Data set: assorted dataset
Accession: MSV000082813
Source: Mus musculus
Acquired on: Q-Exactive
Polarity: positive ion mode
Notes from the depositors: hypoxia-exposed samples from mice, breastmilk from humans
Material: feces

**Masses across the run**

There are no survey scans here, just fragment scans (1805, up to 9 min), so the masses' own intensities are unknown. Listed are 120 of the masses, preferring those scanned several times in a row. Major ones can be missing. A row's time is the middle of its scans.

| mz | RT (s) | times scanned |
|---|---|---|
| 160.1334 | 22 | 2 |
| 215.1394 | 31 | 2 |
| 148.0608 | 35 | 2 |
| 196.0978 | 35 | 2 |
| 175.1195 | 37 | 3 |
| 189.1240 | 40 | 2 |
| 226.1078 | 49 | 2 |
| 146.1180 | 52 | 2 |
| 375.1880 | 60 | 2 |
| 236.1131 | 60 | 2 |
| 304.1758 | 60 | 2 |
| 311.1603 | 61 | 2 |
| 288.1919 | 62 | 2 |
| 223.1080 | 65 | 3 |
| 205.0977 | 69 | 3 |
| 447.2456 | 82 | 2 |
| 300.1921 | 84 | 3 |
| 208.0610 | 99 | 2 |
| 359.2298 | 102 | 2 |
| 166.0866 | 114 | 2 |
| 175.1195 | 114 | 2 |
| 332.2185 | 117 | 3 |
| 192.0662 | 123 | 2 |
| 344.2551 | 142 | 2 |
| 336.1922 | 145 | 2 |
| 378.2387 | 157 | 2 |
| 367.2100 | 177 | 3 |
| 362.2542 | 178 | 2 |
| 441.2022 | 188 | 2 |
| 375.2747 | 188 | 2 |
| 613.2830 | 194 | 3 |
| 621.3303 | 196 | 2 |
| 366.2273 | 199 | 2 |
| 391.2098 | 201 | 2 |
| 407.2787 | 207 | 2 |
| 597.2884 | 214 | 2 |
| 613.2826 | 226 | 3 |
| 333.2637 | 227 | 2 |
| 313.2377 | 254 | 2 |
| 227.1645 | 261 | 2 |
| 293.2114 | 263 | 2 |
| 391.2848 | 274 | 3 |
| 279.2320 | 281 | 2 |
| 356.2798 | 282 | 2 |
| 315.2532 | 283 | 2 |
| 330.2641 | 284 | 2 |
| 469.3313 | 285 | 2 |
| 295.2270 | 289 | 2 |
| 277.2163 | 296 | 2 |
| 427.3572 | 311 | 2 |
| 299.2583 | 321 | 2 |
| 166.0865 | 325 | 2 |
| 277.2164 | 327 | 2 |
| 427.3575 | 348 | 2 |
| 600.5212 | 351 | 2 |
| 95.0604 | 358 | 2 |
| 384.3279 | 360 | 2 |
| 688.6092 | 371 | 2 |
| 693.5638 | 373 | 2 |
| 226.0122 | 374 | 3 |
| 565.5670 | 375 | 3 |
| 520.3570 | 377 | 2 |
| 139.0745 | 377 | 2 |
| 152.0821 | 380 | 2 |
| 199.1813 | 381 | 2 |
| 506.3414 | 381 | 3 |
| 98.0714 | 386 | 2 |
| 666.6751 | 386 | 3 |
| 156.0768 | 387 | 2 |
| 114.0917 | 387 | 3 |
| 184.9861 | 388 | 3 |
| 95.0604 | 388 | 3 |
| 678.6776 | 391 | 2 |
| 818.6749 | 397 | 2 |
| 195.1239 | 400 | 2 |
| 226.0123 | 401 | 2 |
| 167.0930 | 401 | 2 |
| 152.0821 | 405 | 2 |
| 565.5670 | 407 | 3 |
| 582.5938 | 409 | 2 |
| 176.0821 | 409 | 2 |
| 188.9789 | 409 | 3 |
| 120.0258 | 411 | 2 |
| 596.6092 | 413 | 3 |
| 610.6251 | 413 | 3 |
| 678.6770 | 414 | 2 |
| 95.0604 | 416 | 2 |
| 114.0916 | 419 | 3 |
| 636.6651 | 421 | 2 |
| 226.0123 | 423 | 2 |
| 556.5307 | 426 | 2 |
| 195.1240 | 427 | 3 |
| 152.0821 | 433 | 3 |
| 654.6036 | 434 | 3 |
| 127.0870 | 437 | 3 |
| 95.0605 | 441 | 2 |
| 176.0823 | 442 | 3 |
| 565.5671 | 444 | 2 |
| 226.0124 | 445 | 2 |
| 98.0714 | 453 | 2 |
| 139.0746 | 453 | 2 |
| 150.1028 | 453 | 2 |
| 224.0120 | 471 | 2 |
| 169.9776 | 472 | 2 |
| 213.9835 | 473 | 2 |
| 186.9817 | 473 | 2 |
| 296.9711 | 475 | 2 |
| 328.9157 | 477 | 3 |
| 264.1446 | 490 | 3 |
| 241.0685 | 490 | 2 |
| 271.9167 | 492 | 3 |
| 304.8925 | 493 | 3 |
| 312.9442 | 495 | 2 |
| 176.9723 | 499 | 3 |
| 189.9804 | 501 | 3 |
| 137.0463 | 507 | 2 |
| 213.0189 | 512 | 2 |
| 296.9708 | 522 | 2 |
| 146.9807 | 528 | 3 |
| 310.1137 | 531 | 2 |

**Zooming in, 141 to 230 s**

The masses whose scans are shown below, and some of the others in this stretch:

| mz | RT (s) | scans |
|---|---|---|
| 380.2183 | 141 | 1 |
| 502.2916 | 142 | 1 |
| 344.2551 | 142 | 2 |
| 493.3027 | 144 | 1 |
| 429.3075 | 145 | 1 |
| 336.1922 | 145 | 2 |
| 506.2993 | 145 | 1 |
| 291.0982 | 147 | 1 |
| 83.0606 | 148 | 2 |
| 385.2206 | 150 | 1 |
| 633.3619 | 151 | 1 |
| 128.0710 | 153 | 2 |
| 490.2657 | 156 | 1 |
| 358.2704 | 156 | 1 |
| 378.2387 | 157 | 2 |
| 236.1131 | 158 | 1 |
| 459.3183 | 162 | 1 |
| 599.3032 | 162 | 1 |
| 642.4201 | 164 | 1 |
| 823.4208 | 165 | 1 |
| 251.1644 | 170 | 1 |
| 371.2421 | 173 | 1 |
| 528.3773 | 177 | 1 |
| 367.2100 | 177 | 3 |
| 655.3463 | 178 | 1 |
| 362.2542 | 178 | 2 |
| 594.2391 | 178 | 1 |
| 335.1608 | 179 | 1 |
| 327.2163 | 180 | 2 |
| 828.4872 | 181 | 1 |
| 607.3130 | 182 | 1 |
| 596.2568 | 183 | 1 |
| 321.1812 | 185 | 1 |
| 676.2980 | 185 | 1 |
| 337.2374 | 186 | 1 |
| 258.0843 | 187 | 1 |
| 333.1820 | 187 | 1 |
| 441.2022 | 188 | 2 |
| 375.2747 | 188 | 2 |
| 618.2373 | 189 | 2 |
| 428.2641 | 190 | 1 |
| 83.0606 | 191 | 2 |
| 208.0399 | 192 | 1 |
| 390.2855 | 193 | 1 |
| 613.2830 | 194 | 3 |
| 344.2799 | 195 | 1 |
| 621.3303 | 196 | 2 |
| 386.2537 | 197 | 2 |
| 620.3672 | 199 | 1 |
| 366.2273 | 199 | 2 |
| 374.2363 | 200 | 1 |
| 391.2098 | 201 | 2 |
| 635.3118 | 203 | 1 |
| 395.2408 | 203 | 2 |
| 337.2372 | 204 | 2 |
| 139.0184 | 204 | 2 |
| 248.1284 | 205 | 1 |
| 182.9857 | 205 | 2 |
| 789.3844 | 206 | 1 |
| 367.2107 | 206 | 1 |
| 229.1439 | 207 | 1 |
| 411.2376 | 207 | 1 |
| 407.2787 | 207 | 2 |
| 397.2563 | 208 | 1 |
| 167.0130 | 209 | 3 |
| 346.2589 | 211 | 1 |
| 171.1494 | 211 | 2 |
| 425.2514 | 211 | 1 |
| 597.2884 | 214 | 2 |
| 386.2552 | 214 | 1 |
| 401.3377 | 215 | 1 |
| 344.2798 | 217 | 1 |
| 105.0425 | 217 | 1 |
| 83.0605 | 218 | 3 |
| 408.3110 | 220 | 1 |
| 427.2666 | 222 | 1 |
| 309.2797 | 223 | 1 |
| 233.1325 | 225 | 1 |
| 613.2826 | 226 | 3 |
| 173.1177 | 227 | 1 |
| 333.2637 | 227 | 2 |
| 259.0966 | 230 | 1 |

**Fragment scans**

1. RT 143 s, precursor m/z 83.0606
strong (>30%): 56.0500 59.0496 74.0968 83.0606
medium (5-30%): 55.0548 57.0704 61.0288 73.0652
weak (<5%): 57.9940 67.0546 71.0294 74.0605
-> Composition C4H7N2+; not identified further. Class: Azoles. Possibly formed in the source.

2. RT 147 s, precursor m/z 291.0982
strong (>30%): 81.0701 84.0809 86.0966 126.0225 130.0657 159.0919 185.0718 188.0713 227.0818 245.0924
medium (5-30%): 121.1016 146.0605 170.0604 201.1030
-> Losses from the precursor: CH2O2 to 245.0924, CH2O2 + H2O to 227.0818. [M+H]+ of C14H14N2O5; best candidate, uncertain: Malonyltryptophan, O=C(O)CC(=O)NC(Cc1c[nH]c2ccccc12)C(=O)O.
Ranked candidates for C14H14N2O5 [M+H]+:
  Malonyltryptophan, O=C(O)CC(=O)NC(Cc1c[nH]c2ccccc12)C(=O)O 0.57
  something else 0.43

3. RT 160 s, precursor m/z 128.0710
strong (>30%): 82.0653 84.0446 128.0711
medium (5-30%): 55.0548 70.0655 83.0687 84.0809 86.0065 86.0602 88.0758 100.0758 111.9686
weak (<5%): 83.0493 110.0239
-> Fragment formulas: 84.0446 C4H6NO+, 82.0653 C5H8N+. Composition C6H10NO2+; not identified further. Class: Carboxylic acids and derivatives.
Ranked candidates for C6H11NO3 [M+H-H2O]+:
  Allysine, NC(CCCC=O)C(=O)O 0.07
  5-oxo-norleucine, CC(=O)CCC(N)C(=O)O 0.04
  4-amino-5-oxohexanoic acid, CC(=O)C(N)CCC(=O)O 0.04
  something else 0.85

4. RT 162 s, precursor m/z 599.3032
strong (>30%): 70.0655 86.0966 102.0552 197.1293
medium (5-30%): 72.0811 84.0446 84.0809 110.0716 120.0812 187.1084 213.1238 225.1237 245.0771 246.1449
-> By mass alone: 102.0552 C4H8NO2+, 86.0966 C5H12N+, 84.0446 C4H6NO+, 72.0811 C4H10N+, 70.0655 C4H8N+. Commonly read as 86.0966 (leucine or isoleucine immonium), 84.0446 (glutamate or glutamine fragment), 70.0655 (proline immonium), though other structures fit. No confident formula. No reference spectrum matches.

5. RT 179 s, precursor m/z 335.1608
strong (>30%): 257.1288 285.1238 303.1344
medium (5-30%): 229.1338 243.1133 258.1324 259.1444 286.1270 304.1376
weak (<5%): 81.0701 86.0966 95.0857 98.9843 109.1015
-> Losses from the precursor: CH4O to 303.1344. Fragments: 303.1344 C16H19N2O4+, 285.1238 C16H17N2O3+, 257.1288 C15H17N2O2+. Ion C17H23N2O5+, likely [M+H]+ of C17H22N2O5; structure open.

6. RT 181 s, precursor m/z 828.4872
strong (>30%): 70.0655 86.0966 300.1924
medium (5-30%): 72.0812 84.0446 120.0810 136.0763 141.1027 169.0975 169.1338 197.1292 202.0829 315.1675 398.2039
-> By mass alone: 169.0975 C8H13N2O2+, 120.0810 C8H10N+, 86.0966 C5H12N+, 72.0812 C4H10N+, 70.0655 C4H8N+. Commonly read as 120.0810 (phenylalanine immonium), 70.0655 (proline immonium), though other structures fit. No confident formula. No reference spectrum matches.

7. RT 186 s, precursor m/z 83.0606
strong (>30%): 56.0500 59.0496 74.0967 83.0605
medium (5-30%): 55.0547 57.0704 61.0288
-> Losses from the precursor: HCN to 56.0500. [M+H]+ of C4H6N2; best candidate, uncertain: Fomepizole, Cc1cn[nH]c1.

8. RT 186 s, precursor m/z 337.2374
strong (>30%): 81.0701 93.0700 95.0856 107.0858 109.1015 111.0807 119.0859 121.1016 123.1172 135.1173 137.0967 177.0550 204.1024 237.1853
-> Assigned ions: 121.1016 C9H13+, 109.1015 C8H13+, 95.0856 C7H11+, 81.0701 C6H9+. Composition C20H33O4+; not identified further.

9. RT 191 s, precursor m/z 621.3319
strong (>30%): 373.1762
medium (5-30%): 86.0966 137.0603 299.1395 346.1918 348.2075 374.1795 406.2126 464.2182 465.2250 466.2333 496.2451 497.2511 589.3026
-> Tentative composition C34H45N4O7+.

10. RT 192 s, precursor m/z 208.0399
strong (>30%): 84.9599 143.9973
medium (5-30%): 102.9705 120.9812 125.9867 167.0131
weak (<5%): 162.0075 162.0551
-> Likely calcium adduct ion: CaC7H10N3O2+.

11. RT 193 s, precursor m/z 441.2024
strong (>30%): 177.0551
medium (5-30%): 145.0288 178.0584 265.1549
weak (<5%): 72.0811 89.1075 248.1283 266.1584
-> Neutral formula C24H28N2O6 ([M+H]+); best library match Diferuloyl putrescine, SMILES COc1cc(C=CC(=O)NCCCCNC(=O)C=Cc2ccc(O)c(OC)c2)ccc1O.

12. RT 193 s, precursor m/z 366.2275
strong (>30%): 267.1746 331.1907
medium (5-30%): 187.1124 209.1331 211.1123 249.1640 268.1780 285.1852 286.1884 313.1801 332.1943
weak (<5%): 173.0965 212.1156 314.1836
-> Ion C20H32NO5+, likely [M+NH4]+ of C20H28O5; structure open. Class: Prenol lipids.

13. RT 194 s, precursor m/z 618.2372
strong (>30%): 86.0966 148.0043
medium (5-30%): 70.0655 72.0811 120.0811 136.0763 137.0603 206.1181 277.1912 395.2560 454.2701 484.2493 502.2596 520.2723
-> Ion C26H45NNaO10S2+, likely [M+Na]+ of C26H45NO10S2; structure open. Class: Steroids and steroid derivatives. This scan alone may not settle the call.
Ranked candidates for C26H45NO10S2 [M+Na]+:
  3-Sulfocholyltaurine, CC(CCC(=O)NCCS(=O)(=O)O)C1CCC2C3C(O)CC4CC(OS(=O)(=O)O)CCC4(C)C3CC(O)C12C 0.13
  CC(CCC(=O)NCCS(=O)(=O)O)C1CCC2C3C(OS(=O)(=O)O)CC4CC(O)CCC4(C)C3CC(O)C12C 0.04
  something else 0.83

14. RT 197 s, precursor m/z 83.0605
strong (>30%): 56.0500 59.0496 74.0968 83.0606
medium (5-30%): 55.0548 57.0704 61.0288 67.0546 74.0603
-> Losses from the precursor: HCN to 56.0500. [M+H]+ of C4H6N2; best candidate, uncertain: Fomepizole, Cc1cn[nH]c1.

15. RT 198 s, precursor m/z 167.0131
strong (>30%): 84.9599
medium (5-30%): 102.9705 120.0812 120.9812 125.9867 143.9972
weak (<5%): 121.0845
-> Likely calcium adduct ion: CaC5H7N2O2+.

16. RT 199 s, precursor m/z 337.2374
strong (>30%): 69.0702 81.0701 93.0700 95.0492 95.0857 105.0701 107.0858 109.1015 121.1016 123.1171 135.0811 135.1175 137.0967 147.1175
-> By mass alone: 121.1016 C9H13+, 109.1015 C8H13+, 107.0858 C8H11+, 95.0857 C7H11+, 81.0701 C6H9+. No confident formula. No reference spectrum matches.

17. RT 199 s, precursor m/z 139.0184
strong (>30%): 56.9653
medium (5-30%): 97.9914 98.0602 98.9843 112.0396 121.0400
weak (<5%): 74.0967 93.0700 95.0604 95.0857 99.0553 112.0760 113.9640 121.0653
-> Reads as inorganic or metal-containing ion. This scan alone may not settle the call.

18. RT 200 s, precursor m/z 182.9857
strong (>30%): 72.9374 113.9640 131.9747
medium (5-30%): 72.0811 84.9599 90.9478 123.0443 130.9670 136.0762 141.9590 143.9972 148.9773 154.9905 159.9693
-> Reads as inorganic or metal-containing ion.

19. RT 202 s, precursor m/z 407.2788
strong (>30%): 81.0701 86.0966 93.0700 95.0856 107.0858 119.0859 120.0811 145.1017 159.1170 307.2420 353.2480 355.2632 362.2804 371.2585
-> Losses from the precursor: 2 H2O to 371.2585, 3 H2O to 353.2480. By mass alone: 159.1170 C12H15+, 145.1017 C11H13+, 120.0811 C8H10N+, 95.0856 C7H11+, 86.0966 C5H12N+. Commonly read as 120.0811 (phenylalanine immonium), 86.0966 (leucine or isoleucine immonium), though other structures fit. No confident formula. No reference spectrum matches.

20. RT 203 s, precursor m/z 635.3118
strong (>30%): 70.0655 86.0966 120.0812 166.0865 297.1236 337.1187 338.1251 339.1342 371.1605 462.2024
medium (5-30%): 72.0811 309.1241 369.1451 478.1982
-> By mass alone: 120.0812 C8H10N+, 86.0966 C5H12N+, 72.0811 C4H10N+, 70.0655 C4H8N+. Commonly read as 120.0812 (phenylalanine immonium), 86.0966 (leucine or isoleucine immonium), 70.0655 (proline immonium), though other structures fit. No confident formula. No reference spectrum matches.

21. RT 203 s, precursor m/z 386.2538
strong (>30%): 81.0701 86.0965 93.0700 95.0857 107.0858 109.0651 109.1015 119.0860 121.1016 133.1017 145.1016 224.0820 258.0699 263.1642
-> Composition C20H36NO6+; not identified further.

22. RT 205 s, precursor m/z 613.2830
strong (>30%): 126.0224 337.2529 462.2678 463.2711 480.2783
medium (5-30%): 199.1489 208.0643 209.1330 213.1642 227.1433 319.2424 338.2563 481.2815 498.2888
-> Fragments: 227.1433 C16H19O+, 126.0224 C2H8NO3S+. Composition C26H49N2O10S2+; not identified further. Class: Steroids and steroid derivatives.

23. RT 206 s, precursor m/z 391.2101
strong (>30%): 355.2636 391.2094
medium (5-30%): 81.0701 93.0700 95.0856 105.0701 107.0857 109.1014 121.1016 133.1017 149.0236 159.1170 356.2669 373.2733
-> By mass alone: 159.1170 C12H15+, 133.1017 C10H13+, 107.0857 C8H11+, 95.0856 C7H11+, 81.0701 C6H9+. No confident formula. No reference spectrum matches.

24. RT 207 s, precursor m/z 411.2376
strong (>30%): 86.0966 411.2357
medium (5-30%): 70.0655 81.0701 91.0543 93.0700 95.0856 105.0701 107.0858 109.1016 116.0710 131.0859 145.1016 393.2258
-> By mass alone: 116.0710 C5H10NO2+, 95.0856 C7H11+, 93.0700 C7H9+, 86.0966 C5H12N+, 81.0701 C6H9+. Commonly read as 86.0966 (leucine or isoleucine immonium), though other structures fit. No confident formula. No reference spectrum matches.

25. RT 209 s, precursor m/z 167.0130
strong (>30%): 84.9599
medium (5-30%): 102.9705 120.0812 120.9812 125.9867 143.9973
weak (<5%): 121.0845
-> Likely calcium adduct ion: CaC5H7N2O2+.

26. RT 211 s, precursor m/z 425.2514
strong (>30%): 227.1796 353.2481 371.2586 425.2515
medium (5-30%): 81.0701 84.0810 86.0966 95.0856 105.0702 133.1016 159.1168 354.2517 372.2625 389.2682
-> By mass alone: 159.1168 C12H15+, 133.1016 C10H13+, 105.0702 C8H9+, 95.0856 C7H11+, 84.0810 C5H10N+. Commonly read as 84.0810 (lysine or pipecolate immonium), though other structures fit. No confident formula. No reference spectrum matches.

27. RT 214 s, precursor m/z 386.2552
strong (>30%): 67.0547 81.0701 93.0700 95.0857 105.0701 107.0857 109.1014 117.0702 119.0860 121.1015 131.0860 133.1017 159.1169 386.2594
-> Composition C20H36NO6+; not identified further.

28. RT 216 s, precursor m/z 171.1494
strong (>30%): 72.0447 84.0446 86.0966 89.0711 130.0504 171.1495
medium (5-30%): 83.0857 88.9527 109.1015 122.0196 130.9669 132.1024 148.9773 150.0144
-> Ion C9H19N2O+, likely [M+H]+ of C9H18N2O; structure open. This scan alone may not settle the call.

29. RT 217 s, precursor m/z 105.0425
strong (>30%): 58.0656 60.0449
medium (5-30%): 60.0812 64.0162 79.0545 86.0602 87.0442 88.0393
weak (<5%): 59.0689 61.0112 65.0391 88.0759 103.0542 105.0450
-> Composition C4H6N2Na+; not identified further. This ion alone may not settle the call. Some main peaks are unassigned, so the spectrum may be mixed.

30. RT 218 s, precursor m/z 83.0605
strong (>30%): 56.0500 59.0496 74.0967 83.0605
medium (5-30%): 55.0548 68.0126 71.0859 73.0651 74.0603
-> Losses from the precursor: HCN to 56.0500. [M+H]+ of C4H6N2; best candidate, uncertain: Fomepizole, Cc1cn[nH]c1.

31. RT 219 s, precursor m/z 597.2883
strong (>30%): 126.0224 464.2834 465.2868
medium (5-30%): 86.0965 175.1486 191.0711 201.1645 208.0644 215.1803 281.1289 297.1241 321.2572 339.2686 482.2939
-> Composition C26H49N2O9S2+; not identified further.

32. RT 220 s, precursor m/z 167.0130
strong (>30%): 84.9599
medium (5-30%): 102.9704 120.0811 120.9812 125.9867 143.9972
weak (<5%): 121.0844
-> Likely calcium adduct ion: CaC5H7N2O2+.

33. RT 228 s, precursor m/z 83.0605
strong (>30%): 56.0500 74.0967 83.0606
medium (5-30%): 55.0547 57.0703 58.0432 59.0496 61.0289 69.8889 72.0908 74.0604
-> Losses from the precursor: HCN to 56.0500. [M+H]+ of C4H6N2; best candidate, uncertain: Fomepizole, Cc1cn[nH]c1.
Ranked candidates for C4H6N2 [M+H]+:
  Fomepizole, Cc1cn[nH]c1 0.62
  4-methylimidazole, Cc1cnc[nH]1 0.06
  something else 0.32

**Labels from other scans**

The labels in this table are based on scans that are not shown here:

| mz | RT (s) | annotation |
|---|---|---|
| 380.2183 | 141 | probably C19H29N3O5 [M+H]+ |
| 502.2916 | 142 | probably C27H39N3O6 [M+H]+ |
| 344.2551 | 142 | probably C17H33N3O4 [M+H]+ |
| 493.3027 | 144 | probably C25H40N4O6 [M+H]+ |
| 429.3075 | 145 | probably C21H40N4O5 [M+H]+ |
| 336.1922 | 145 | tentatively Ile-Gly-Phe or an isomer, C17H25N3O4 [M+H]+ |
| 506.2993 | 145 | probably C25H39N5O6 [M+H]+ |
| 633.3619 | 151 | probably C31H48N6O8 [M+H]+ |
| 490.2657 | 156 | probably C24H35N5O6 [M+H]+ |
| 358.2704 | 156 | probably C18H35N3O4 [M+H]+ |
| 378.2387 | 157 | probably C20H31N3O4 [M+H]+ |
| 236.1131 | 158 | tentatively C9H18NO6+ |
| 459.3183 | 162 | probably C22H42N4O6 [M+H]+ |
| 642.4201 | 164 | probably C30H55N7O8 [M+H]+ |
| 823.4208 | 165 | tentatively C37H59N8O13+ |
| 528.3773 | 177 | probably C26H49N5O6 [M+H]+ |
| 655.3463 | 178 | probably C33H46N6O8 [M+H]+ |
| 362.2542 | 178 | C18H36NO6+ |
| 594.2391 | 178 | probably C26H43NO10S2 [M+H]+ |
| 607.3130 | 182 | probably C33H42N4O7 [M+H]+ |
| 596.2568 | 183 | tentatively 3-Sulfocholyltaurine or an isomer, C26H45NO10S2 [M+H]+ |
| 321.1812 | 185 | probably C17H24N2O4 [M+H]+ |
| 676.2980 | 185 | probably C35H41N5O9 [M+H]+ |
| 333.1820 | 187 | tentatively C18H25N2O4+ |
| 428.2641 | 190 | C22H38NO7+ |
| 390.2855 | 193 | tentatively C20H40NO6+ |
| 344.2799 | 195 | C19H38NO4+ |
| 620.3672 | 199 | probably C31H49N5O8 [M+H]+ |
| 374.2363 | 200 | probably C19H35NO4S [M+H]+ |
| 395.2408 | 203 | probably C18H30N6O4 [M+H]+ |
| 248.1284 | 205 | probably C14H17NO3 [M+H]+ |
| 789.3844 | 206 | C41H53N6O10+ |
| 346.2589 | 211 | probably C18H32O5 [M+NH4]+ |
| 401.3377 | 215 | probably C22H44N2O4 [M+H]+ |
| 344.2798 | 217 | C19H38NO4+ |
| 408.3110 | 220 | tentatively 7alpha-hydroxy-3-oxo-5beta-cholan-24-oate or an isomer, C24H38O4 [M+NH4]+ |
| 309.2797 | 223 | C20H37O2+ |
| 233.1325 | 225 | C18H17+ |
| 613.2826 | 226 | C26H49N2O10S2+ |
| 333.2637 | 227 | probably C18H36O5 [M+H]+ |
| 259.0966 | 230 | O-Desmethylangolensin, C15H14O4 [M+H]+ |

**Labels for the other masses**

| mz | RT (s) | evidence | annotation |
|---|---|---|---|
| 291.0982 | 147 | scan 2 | tentatively Malonyltryptophan, C14H14N2O5 [M+H]+ |
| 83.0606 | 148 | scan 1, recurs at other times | C4H7N2+ (perhaps background, or a peak's tail) |
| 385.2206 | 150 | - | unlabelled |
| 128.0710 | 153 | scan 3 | C6H10NO2+ |
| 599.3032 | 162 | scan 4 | unlabelled |
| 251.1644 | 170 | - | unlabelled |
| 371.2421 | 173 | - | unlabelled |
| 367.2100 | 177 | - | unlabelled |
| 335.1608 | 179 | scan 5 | probably C17H22N2O5 [M+H]+ |
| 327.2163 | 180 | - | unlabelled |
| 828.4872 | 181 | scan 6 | unlabelled |
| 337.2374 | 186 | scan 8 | C20H33O4+ |
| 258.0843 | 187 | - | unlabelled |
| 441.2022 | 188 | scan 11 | putatively Diferuloyl putrescine, C24H28N2O6 [M+H]+ |
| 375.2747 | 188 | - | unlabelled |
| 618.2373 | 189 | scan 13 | probably C26H45NO10S2 [M+Na]+ |
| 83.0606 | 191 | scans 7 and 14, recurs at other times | tentatively Fomepizole, C4H6N2 [M+H]+ (perhaps background, or a peak's tail) |
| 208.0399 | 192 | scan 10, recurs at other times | probably a calcium adduct ion (perhaps background, or a peak's tail) |
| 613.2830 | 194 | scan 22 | C26H49N2O10S2+ |
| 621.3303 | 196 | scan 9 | tentatively C34H45N4O7+ |
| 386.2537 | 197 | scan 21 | C20H36NO6+ |
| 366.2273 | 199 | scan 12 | probably C20H28O5 [M+NH4]+ |
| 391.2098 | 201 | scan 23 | unlabelled |
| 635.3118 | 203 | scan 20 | unlabelled |
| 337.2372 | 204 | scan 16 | unlabelled |
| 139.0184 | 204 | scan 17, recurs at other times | probably an inorganic or metal-containing ion (perhaps background, or a peak's tail) |
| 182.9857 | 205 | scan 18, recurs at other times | probably an inorganic or metal-containing ion (perhaps background, or a peak's tail) |
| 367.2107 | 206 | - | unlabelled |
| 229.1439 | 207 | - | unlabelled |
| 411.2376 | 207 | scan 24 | unlabelled |
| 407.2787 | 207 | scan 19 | unlabelled |
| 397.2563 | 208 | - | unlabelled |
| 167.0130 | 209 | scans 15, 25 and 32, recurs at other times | probably a calcium adduct ion (perhaps background, or a peak's tail) |
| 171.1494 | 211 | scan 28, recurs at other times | probably C9H18N2O [M+H]+ (perhaps background, or a peak's tail) |
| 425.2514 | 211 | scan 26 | unlabelled |
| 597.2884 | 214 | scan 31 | C26H49N2O9S2+ |
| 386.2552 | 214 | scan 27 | C20H36NO6+ |
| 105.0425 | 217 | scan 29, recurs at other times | probably C4H6N2Na+ (the spectrum may be mixed) (perhaps background, or a peak's tail) |
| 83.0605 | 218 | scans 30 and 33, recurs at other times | tentatively Fomepizole, C4H6N2 [M+H]+ (perhaps background, or a peak's tail) |
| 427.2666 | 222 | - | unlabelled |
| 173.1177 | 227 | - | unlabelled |